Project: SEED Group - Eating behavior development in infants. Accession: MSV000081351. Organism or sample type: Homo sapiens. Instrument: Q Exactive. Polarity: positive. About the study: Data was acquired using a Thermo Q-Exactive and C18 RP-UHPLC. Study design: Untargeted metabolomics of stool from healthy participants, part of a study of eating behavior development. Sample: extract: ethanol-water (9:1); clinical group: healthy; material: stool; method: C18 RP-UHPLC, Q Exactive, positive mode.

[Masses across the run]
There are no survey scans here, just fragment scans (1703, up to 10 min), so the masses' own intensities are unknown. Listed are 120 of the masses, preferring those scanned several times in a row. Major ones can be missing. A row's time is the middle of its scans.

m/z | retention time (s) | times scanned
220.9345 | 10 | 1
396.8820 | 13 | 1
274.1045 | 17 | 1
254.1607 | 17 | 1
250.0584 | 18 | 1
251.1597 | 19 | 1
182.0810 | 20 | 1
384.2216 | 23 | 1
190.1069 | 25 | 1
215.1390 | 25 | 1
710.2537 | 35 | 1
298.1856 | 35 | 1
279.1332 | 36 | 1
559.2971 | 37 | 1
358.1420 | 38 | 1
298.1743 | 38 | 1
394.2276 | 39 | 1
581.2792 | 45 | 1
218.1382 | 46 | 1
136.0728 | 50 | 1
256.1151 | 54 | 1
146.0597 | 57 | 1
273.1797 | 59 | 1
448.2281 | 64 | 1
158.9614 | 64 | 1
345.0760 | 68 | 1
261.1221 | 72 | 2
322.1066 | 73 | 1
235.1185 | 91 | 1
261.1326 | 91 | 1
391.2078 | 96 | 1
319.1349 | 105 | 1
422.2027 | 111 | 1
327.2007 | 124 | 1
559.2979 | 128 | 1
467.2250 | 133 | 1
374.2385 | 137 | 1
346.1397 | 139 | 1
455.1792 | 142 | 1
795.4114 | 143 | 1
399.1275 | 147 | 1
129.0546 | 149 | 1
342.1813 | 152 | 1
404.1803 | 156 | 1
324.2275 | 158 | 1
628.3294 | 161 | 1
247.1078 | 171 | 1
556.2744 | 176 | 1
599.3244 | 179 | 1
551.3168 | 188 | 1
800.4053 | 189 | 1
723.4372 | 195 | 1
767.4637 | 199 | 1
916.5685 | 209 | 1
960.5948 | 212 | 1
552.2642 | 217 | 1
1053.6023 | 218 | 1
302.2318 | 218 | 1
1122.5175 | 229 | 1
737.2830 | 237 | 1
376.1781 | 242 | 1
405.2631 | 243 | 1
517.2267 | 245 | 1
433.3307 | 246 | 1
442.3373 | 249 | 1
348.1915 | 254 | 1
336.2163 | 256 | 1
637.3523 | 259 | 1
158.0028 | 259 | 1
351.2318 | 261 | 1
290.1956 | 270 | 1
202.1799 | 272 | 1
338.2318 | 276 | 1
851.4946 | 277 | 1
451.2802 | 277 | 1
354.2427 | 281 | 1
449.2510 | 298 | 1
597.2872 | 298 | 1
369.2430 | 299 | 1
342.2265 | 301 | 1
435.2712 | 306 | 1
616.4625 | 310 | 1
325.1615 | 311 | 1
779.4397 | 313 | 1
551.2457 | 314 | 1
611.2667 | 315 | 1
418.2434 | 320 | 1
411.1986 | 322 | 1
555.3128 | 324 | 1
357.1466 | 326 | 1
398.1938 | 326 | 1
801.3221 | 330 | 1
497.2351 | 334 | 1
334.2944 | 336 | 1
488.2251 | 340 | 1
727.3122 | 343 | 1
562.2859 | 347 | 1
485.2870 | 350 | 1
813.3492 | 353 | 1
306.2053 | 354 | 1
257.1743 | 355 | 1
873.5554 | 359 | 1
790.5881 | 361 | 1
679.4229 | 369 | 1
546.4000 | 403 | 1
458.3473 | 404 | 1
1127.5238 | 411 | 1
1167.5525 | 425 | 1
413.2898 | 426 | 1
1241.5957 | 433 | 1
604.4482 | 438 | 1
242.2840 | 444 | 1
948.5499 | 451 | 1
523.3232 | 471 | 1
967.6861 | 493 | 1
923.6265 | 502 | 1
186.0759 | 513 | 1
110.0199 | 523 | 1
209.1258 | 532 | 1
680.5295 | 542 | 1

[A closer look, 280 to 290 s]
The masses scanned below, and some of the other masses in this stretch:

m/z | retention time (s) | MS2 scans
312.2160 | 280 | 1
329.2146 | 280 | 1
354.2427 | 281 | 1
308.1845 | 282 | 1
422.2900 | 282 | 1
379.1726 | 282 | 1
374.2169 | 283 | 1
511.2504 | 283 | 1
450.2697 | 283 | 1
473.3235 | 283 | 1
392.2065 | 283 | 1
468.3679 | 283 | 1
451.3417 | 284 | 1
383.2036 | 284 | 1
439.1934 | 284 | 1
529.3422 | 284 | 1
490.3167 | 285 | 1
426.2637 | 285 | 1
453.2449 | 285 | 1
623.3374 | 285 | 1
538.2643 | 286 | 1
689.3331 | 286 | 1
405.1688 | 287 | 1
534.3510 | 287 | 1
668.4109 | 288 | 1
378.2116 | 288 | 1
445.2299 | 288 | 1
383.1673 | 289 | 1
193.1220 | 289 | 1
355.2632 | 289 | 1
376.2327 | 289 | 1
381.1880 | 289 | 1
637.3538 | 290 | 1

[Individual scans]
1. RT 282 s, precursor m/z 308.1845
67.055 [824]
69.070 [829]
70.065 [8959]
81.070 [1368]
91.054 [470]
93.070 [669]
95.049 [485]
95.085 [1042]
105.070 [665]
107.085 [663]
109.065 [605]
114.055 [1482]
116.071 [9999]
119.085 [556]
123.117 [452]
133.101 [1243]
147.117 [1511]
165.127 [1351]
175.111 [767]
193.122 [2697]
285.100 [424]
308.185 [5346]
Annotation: C17H26NO4+; most likely C17H25NO4 as [M+H]+. No structure assigned. Likely class: Carboxylic acids and derivatives.
Chance of each structure for C17H25NO4 [M+H]+: CCC=CCC1C(=O)CCC1CC(=O)N1CCCC1C(=O)O (in silico), p=0.10; something else, p=0.90
Fragment ions: m/z 67.055 C5H7+; m/z 69.070 C5H9+; m/z 70.065 C4H8N+; m/z 81.070 C6H9+; m/z 91.054 C7H7+; m/z 93.070 C7H9+; m/z 95.049 C6H7O+; m/z 95.085 C7H11+; m/z 105.070 C8H9+; m/z 107.085 C8H11+; m/z 109.065 C7H9O+ (loss of C10H17NO3); m/z 114.055 C5H8NO2+ (loss of C12H18O2); m/z 116.071 C5H10NO2+ (loss of C12H16O2); m/z 119.085 C9H11+ (loss of C8H15NO4); m/z 123.117 C9H15+ (loss of C8H11NO4); m/z 147.117 C11H15+ (loss of C6H11NO4); m/z 165.127 C11H17O+ (loss of C6H9NO3); m/z 175.111 C12H15O+ (loss of C5H11NO3); m/z 193.122 C12H17O2+ (loss of C5H9NO2); m/z 308.185 C17H26NO4+ precursor

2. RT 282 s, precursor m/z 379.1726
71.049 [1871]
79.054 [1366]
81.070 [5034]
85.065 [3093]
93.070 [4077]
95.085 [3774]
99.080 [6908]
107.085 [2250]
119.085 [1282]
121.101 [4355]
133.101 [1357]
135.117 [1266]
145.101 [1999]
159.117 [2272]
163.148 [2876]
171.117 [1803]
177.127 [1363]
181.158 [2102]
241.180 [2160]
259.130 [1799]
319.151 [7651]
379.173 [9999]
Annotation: C18H28NaO7+; most likely C18H28O7 as [M+Na]+. No structure assigned.
Fragment ions: m/z 71.049 C4H7O+; m/z 79.054 C6H7+; m/z 81.070 C6H9+; m/z 85.065 C5H9O+; m/z 93.070 C7H9+; m/z 95.085 C7H11+; m/z 99.080 C6H11O+; m/z 107.085 C8H11+; m/z 119.085 C9H11+; m/z 121.101 C9H13+; m/z 135.117 C10H15+; m/z 145.101 C11H13+; m/z 159.117 C12H15+; m/z 163.148 C12H19+; m/z 171.117 C13H15+; m/z 177.127 C12H17O+; m/z 181.158 C12H21O+ (loss of C6H7NaO6); m/z 241.180 C14H25O3+ (loss of C4H3NaO4); m/z 259.130 C14H20NaO3+ (loss of C4H8O4); m/z 319.151 C16H24NaO5+ (loss of C2H4O2); m/z 379.173 C18H28NaO7+ precursor

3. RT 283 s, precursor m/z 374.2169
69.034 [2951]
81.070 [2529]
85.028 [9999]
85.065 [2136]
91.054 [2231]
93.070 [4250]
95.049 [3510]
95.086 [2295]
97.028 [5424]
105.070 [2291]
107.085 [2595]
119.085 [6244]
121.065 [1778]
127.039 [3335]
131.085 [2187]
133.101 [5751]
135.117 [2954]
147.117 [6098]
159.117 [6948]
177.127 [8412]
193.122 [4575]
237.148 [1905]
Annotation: Elutes with scan 2, and together they fit one molecule, C18H28O7, as [M+Na]+ there and [M+NH4]+ here. That would make the ion C18H32NO7+.
Fragment ions: m/z 69.034 C4H5O+; m/z 81.070 C6H9+; m/z 85.028 C4H5O2+; m/z 85.065 C5H9O+; m/z 91.054 C7H7+; m/z 93.070 C7H9+; m/z 95.049 C6H7O+; m/z 95.086 C7H11+; m/z 97.028 C5H5O2+; m/z 105.070 C8H9+; m/z 107.085 C8H11+; m/z 119.085 C9H11+; m/z 121.065 C8H9O+; m/z 127.039 C6H7O3+; m/z 131.085 C10H11+; m/z 135.117 C10H15+; m/z 147.117 C11H15+; m/z 159.117 C12H15+; m/z 177.127 C12H17O+ (loss of C6H15NO6); m/z 193.122 C12H17O2+ (loss of C6H15NO5); m/z 237.148 C14H21O3+ (loss of C4H11NO4)

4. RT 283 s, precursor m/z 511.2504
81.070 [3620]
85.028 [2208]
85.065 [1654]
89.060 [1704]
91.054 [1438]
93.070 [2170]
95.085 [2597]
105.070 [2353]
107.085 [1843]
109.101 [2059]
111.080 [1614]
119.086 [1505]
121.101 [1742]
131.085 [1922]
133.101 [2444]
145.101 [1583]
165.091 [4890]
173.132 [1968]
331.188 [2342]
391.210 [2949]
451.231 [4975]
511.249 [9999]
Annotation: C24H40NaO10+; most likely C24H40O10 as [M+Na]+. No structure assigned.
Fragment ions: m/z 81.070 C6H9+; m/z 85.028 C4H5O2+; m/z 85.065 C5H9O+; m/z 89.060 C4H9O2+; m/z 91.054 C7H7+; m/z 93.070 C7H9+; m/z 95.085 C7H11+; m/z 105.070 C8H9+; m/z 107.085 C8H11+; m/z 109.101 C8H13+; m/z 111.080 C7H11O+; m/z 119.086 C9H11+; m/z 121.101 C9H13+; m/z 131.085 C10H11+; m/z 145.101 C11H13+; m/z 165.091 C10H13O2+; m/z 173.132 C13H17+; m/z 331.188 C18H28NaO4+ (loss of C6H12O6); m/z 451.231 C22H36NaO8+ (loss of C2H4O2); m/z 511.249 C24H40NaO10+ precursor

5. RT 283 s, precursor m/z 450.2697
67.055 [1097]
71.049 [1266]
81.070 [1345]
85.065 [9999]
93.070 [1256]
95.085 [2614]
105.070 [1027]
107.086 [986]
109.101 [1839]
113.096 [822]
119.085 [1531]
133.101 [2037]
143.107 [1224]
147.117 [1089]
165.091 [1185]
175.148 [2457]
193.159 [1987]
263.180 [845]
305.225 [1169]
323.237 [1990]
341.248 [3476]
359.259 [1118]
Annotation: C21H40NO9+; most likely C21H36O9 as [M+NH4]+. No structure assigned.
Fragment ions: m/z 67.055 C5H7+; m/z 71.049 C4H7O+; m/z 81.070 C6H9+; m/z 85.065 C5H9O+; m/z 93.070 C7H9+; m/z 95.085 C7H11+; m/z 105.070 C8H9+; m/z 107.086 C8H11+; m/z 109.101 C8H13+; m/z 113.096 C7H13O+; m/z 119.085 C9H11+; m/z 143.107 C8H15O2+; m/z 147.117 C11H15+; m/z 165.091 C10H13O2+; m/z 175.148 C13H19+; m/z 193.159 C13H21O+

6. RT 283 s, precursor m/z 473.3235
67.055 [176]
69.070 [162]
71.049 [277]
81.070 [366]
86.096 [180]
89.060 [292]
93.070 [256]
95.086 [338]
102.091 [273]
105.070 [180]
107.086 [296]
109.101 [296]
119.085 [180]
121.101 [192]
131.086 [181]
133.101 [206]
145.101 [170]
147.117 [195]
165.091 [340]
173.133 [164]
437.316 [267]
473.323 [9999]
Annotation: Low-mass fragments fit 173.133 C13H17+, 147.117 C11H15+, 145.101 C11H13+, 131.086 C10H11+, 121.101 C9H13+, 119.085 C9H11+, 109.101 C8H13+, 107.086 C8H11+, 105.070 C8H9+, 102.091 C5H12NO+, 95.086 C7H11+, 93.070 C7H9+, 89.060 C4H9O2+, 86.096 C5H12N+, 81.070 C6H9+, 71.049 C4H7O+, 69.070 C5H9+, 67.055 C5H7+. Often a marker: 89.060 (polyethylene glycol unit), 86.096 (leucine or isoleucine immonium); isomers are possible. No confident formula. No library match.

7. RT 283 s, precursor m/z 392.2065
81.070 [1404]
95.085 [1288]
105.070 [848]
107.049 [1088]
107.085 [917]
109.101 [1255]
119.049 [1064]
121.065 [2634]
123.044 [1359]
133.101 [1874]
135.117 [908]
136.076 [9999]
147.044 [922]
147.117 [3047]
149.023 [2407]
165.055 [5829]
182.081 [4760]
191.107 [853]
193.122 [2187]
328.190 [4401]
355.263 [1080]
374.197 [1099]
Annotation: C21H30NO6+; most likely C21H29NO6 as [M+H]+. No structure assigned. Likely class: Carboxylic acids and derivatives.
Fragment ions: m/z 81.070 C6H9+; m/z 95.085 C7H11+; m/z 105.070 C8H9+; m/z 107.049 C7H7O+; m/z 107.085 C8H11+; m/z 109.101 C8H13+; m/z 119.049 C8H7O+; m/z 121.065 C8H9O+; m/z 123.044 C7H7O2+; m/z 135.117 C10H15+; m/z 136.076 C8H10NO+; m/z 147.044 C9H7O2+; m/z 147.117 C11H15+; m/z 149.023 C8H5O3+; m/z 165.055 C9H9O3+; m/z 182.081 C9H12NO3+; m/z 191.107 C12H15O2+; m/z 193.122 C12H17O2+ (loss of C9H13NO4); m/z 328.190 C20H26NO3+ (loss of CH2O2 + H2O); m/z 374.197 C21H28NO5+ (loss of H2O)

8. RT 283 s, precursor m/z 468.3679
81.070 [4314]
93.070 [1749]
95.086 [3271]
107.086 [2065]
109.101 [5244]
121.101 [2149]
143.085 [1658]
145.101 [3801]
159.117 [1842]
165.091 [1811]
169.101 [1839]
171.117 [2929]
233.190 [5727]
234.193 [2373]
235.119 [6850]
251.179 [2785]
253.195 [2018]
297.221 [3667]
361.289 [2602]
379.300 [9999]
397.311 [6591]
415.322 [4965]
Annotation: C27H50NO5+; most likely C27H46O5 as [M+NH4]+. No structure assigned. Likely class: Steroids and steroid derivatives.
Fragment ions: m/z 81.070 C6H9+; m/z 93.070 C7H9+; m/z 95.086 C7H11+; m/z 107.086 C8H11+; m/z 109.101 C8H13+; m/z 121.101 C9H13+; m/z 143.085 C11H11+; m/z 145.101 C11H13+; m/z 159.117 C12H15+; m/z 165.091 C10H13O2+; m/z 169.101 C13H13+; m/z 171.117 C13H15+; m/z 233.190 C16H25O+; m/z 251.179 C19H23+; m/z 253.195 C19H25+; m/z 379.300 C27H39O+; m/z 397.311 C27H41O2+; m/z 415.322 C27H43O3+ (loss of 2 H2O + NH3)

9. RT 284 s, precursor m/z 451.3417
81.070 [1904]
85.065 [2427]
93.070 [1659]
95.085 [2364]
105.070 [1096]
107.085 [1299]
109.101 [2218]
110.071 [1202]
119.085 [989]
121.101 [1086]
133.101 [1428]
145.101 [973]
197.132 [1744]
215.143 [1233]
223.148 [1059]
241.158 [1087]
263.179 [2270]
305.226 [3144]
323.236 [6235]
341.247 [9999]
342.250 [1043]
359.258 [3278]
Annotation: The ion is C27H47O5+. A better scan would help confirm this. Much of the strong signal is not assigned to this ion.

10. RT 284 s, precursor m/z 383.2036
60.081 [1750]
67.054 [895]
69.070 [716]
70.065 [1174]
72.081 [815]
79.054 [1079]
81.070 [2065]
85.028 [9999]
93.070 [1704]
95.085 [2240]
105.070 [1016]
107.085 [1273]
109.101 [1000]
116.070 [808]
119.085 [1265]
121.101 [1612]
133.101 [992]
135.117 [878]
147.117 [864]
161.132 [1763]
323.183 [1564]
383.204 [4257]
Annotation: Precursor loses C2H4O2 to 323.183. Low-mass fragments fit 161.132 C12H17+, 147.117 C11H15+, 135.117 C10H15+, 121.101 C9H13+, 119.085 C9H11+, 116.070 C5H10NO2+, 109.101 C8H13+, 107.085 C8H11+, 105.070 C8H9+, 95.085 C7H11+, 93.070 C7H9+, 85.028 C4H5O2+, 81.070 C6H9+, 79.054 C6H7+, 72.081 C4H10N+, 70.065 C4H8N+, 69.070 C5H9+, 67.054 C5H7+, 60.081 C3H10N+. Often a marker: 85.028 (the acylcarnitine marker); isomers are possible. No confident formula. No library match.

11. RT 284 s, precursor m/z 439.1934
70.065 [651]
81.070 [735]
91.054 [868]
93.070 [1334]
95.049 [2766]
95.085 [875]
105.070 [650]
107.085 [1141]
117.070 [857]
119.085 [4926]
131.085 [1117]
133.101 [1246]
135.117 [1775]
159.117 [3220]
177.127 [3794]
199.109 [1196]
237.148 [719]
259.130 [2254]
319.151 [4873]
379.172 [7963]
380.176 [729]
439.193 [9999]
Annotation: C20H32NaO9+; most likely C20H32O9 as [M+Na]+. No structure assigned. Likely class: Carboxylic acids and derivatives.
Fragment ions: m/z 81.070 C6H9+; m/z 91.054 C7H7+; m/z 93.070 C7H9+; m/z 95.049 C6H7O+; m/z 95.085 C7H11+; m/z 105.070 C8H9+; m/z 107.085 C8H11+; m/z 117.070 C9H9+; m/z 119.085 C9H11+; m/z 131.085 C10H11+; m/z 135.117 C10H15+; m/z 159.117 C12H15+; m/z 177.127 C12H17O+; m/z 199.109 C12H16NaO+; m/z 237.148 C14H21O3+; m/z 259.130 C14H20NaO3+ (loss of C6H12O6); m/z 319.151 C16H24NaO5+ (loss of C4H8O4); m/z 379.172 C18H28NaO7+ (loss of C2H4O2); m/z 439.193 C20H32NaO9+ precursor

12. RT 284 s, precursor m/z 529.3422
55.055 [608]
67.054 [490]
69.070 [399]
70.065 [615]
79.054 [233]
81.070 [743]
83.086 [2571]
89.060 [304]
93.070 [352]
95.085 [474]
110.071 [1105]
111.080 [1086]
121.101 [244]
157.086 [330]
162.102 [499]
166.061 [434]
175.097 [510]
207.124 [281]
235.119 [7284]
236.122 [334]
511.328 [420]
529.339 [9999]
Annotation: Low-mass fragments fit 162.102 C9H12N3+, 111.080 C7H11O+, 110.071 C5H8N3+, 95.085 C7H11+, 83.086 C6H11+, 81.070 C6H9+, 70.065 C4H8N+, 69.070 C5H9+, 67.054 C5H7+, 55.055 C4H7+. Often a marker: 110.071 (histidine immonium); isomers are possible. No confident formula. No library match.

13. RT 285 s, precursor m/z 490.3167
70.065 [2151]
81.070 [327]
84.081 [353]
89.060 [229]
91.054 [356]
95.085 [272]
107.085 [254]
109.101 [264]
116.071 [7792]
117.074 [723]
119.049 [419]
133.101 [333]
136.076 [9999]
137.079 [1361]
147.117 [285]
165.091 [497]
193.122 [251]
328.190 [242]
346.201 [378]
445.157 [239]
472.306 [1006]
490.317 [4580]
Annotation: Best ion formula, uncertain: C28H44NO6+.
Fragment ions: m/z 70.065 C4H8N+; m/z 116.071 C5H10NO2+; m/z 119.049 C8H7O+; m/z 136.076 C8H10NO+; m/z 165.091 C10H13O2+; m/z 472.306 C28H42NO5+ (loss of H2O); m/z 490.317 C28H44NO6+ precursor

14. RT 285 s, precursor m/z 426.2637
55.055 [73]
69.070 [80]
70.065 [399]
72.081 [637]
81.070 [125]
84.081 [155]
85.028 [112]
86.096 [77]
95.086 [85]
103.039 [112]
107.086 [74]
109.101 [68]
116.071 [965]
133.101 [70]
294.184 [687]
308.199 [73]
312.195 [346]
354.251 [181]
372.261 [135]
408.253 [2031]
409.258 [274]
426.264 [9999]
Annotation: The ion is C26H36NO4+.
Fragment ions: m/z 70.065 C4H8N+; m/z 72.081 C4H10N+; m/z 81.070 C6H9+; m/z 84.081 C5H10N+; m/z 85.028 C4H5O2+; m/z 95.086 C7H11+; m/z 103.039 C4H7O3+; m/z 116.071 C5H10NO2+; m/z 294.184 C20H24NO+ (loss of C6H12O3); m/z 312.195 C20H26NO2+ (loss of C6H10O2); m/z 408.253 C26H34NO3+ (loss of H2O); m/z 426.264 C26H36NO4+ precursor

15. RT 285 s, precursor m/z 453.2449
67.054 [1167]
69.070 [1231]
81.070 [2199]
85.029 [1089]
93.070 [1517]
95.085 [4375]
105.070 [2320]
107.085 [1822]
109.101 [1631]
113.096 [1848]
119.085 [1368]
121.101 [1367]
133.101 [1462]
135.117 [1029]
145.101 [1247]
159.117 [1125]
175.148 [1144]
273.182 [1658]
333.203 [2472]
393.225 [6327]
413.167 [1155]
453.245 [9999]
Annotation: Precursor loses C2H4O2 to 393.225, C6H12O6 to 273.182. Low-mass fragments fit 159.117 C12H15+, 145.101 C11H13+, 135.117 C10H15+, 121.101 C9H13+, 119.085 C9H11+, 113.096 C7H13O+, 109.101 C8H13+, 107.085 C8H11+, 105.070 C8H9+, 95.085 C7H11+, 93.070 C7H9+, 85.029 C4H5O2+, 81.070 C6H9+, 69.070 C5H9+, 67.054 C5H7+. No confident formula. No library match.

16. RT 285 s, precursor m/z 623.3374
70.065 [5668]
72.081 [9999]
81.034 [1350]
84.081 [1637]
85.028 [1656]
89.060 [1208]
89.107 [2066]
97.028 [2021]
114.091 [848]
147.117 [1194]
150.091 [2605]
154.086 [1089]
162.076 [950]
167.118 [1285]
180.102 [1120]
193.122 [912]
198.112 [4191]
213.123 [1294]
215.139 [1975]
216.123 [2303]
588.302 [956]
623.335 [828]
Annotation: Low-mass fragments fit 167.118 C9H15N2O+, 154.086 C8H12NO2+, 150.091 C9H12NO+, 147.117 C11H15+, 114.091 C6H12NO+, 97.028 C5H5O2+, 89.107 C4H13N2+, 89.060 C4H9O2+, 85.028 C4H5O2+, 84.081 C5H10N+, 81.034 C5H5O+, 72.081 C4H10N+, 70.065 C4H8N+. Often a marker: 84.081 (lysine or pipecolate immonium), 70.065 (proline immonium); isomers are possible. Ranked ion formulas (unconfirmed): C28H51N2O13+ 0.26. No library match.

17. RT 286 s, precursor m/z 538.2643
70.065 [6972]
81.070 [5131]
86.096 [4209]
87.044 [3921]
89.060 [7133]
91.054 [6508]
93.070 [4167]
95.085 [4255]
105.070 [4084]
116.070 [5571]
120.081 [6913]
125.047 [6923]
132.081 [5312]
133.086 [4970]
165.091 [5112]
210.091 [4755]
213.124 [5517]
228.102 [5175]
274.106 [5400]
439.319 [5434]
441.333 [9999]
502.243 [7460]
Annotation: Precursor loses 2 H2O to 502.243. Low-mass fragments fit 132.081 C9H10N+, 120.081 C8H10N+, 116.070 C5H10NO2+, 105.070 C8H9+, 95.085 C7H11+, 93.070 C7H9+, 91.054 C7H7+, 89.060 C4H9O2+, 87.044 C4H7O2+, 86.096 C5H12N+, 81.070 C6H9+, 70.065 C4H8N+. Often a marker: 120.081 (phenylalanine immonium), 91.054 (benzyl or tropylium), 89.060 (polyethylene glycol unit); isomers are possible. No confident formula. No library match.

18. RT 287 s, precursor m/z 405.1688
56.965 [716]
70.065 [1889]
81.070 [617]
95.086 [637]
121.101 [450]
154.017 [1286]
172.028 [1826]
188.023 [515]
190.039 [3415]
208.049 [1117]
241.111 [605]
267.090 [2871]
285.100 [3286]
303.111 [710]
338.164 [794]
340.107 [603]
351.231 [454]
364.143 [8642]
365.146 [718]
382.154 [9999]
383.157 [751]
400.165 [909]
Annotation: Low-mass fragments fit 95.086 C7H11+, 81.070 C6H9+, 70.065 C4H8N+. Often a marker: 70.065 (proline immonium); isomers are possible. No confident formula. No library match.

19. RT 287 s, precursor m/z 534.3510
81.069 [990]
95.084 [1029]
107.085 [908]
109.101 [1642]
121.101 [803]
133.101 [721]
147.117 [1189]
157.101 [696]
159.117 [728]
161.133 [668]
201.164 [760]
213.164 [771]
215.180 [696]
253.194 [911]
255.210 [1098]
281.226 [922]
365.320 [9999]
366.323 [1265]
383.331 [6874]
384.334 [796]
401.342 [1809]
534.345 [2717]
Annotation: Low-mass fragments fit 161.133 C12H17+, 159.117 C12H15+, 157.101 C12H13+, 147.117 C11H15+, 121.101 C9H13+, 109.101 C8H13+, 107.085 C8H11+. No confident formula. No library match.

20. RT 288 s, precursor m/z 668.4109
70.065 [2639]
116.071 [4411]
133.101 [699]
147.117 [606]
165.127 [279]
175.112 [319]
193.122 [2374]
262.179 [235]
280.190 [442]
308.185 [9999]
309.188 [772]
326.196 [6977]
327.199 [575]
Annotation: Best ion formula, uncertain: C34H58N3O10+. Another ion of the same compound would help confirm this.
Fragment ions: m/z 70.065 C4H8N+; m/z 116.071 C5H10NO2+; m/z 147.117 C11H15+; m/z 193.122 C12H17O2+; m/z 280.190 C16H26NO3+; m/z 308.185 C17H26NO4+; m/z 326.196 C17H28NO5+

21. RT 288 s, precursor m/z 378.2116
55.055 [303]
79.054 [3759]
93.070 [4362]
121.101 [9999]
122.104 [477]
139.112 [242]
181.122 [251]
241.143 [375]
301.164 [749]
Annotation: C17H32NO8+; most likely C17H28O8 as [M+NH4]+. No structure assigned. Likely class: Carboxylic acids and derivatives.
Chance of each structure for C17H28O8 [M+NH4]+: 4,6,8-triacetyloxynonan-2-yl acetate, CC(=O)OC(C)CC(CC(CC(C)OC(C)=O)OC(C)=O)OC(C)=O, p=0.21; [5-acetyloxy-3,3-bis(2-acetyloxyethyl)pentyl] acetate, CC(=O)OCCC(CCOC(C)=O)(CCOC(C)=O)CCOC(C)=O, p=0.14; [(2R,3R,4R,5S)-3,4,5-triacetyloxynonan-2-yl] acetate, CCCCC(OC(C)=O)C(OC(C)=O)C(OC(C)=O)C(C)OC(C)=O, p=0.06; something else, p=0.59
Fragment ions: m/z 79.054 C6H7+; m/z 93.070 C7H9+; m/z 121.101 C9H13+; m/z 301.164 C15H25O6+ (loss of C2H7NO2)

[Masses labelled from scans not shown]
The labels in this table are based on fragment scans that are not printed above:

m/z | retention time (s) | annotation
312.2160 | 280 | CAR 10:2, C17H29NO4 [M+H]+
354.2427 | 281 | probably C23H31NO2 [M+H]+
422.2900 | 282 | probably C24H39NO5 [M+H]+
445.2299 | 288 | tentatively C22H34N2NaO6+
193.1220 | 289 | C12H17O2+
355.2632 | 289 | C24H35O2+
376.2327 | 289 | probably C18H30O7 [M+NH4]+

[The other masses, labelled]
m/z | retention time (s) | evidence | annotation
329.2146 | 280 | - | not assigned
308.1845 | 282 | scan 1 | probably C17H25NO4 [M+H]+
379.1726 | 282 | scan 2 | probably C18H28O7 [M+Na]+
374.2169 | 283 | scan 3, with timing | probably [M+NH4]+ of the molecule that gives 379.1726 (C18H28O7)
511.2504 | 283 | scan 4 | probably C24H40O10 [M+Na]+
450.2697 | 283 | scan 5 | probably C21H36O9 [M+NH4]+
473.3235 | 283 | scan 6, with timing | probably [M+Na]+ of the molecule that gives 468.3679 (C27H46O5)
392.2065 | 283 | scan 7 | probably C21H29NO6 [M+H]+
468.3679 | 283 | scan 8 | probably C27H46O5 [M+NH4]+
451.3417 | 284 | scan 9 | probably C27H47O5+ (the spectrum may be mixed)
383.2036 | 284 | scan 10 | not assigned
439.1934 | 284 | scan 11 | probably C20H32O9 [M+Na]+
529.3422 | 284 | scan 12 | not assigned
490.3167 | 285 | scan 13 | tentatively C28H44NO6+
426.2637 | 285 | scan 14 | C26H36NO4+
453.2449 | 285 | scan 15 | not assigned
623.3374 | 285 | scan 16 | not assigned
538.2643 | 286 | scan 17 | not assigned
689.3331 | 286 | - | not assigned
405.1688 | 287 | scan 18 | not assigned
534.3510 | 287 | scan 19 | not assigned
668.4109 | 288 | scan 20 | tentatively C34H58N3O10+
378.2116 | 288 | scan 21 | probably C17H28O8 [M+NH4]+
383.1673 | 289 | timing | probably [M+Na]+ of the molecule that gives 378.2116 (C17H28O8)
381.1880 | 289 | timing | probably [M+Na]+ of the molecule that gives 376.2327 (C18H30O7)
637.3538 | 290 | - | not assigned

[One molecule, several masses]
- At 282 s, 2 masses probably come from one molecule, C18H28O7: 379.1726 [M+Na]+ and 374.2169 [M+NH4]+.
- At 283 s, 2 masses probably come from one molecule, C27H46O5: 468.3679 [M+NH4]+ and 473.3235 [M+Na]+.
- At 288 s, 2 masses probably come from one molecule, C17H28O8: 378.2116 [M+NH4]+ and 383.1673 [M+Na]+.
- At 289 s, 2 masses probably come from one molecule, C18H30O7: 376.2327 [M+NH4]+ and 381.1880 [M+Na]+.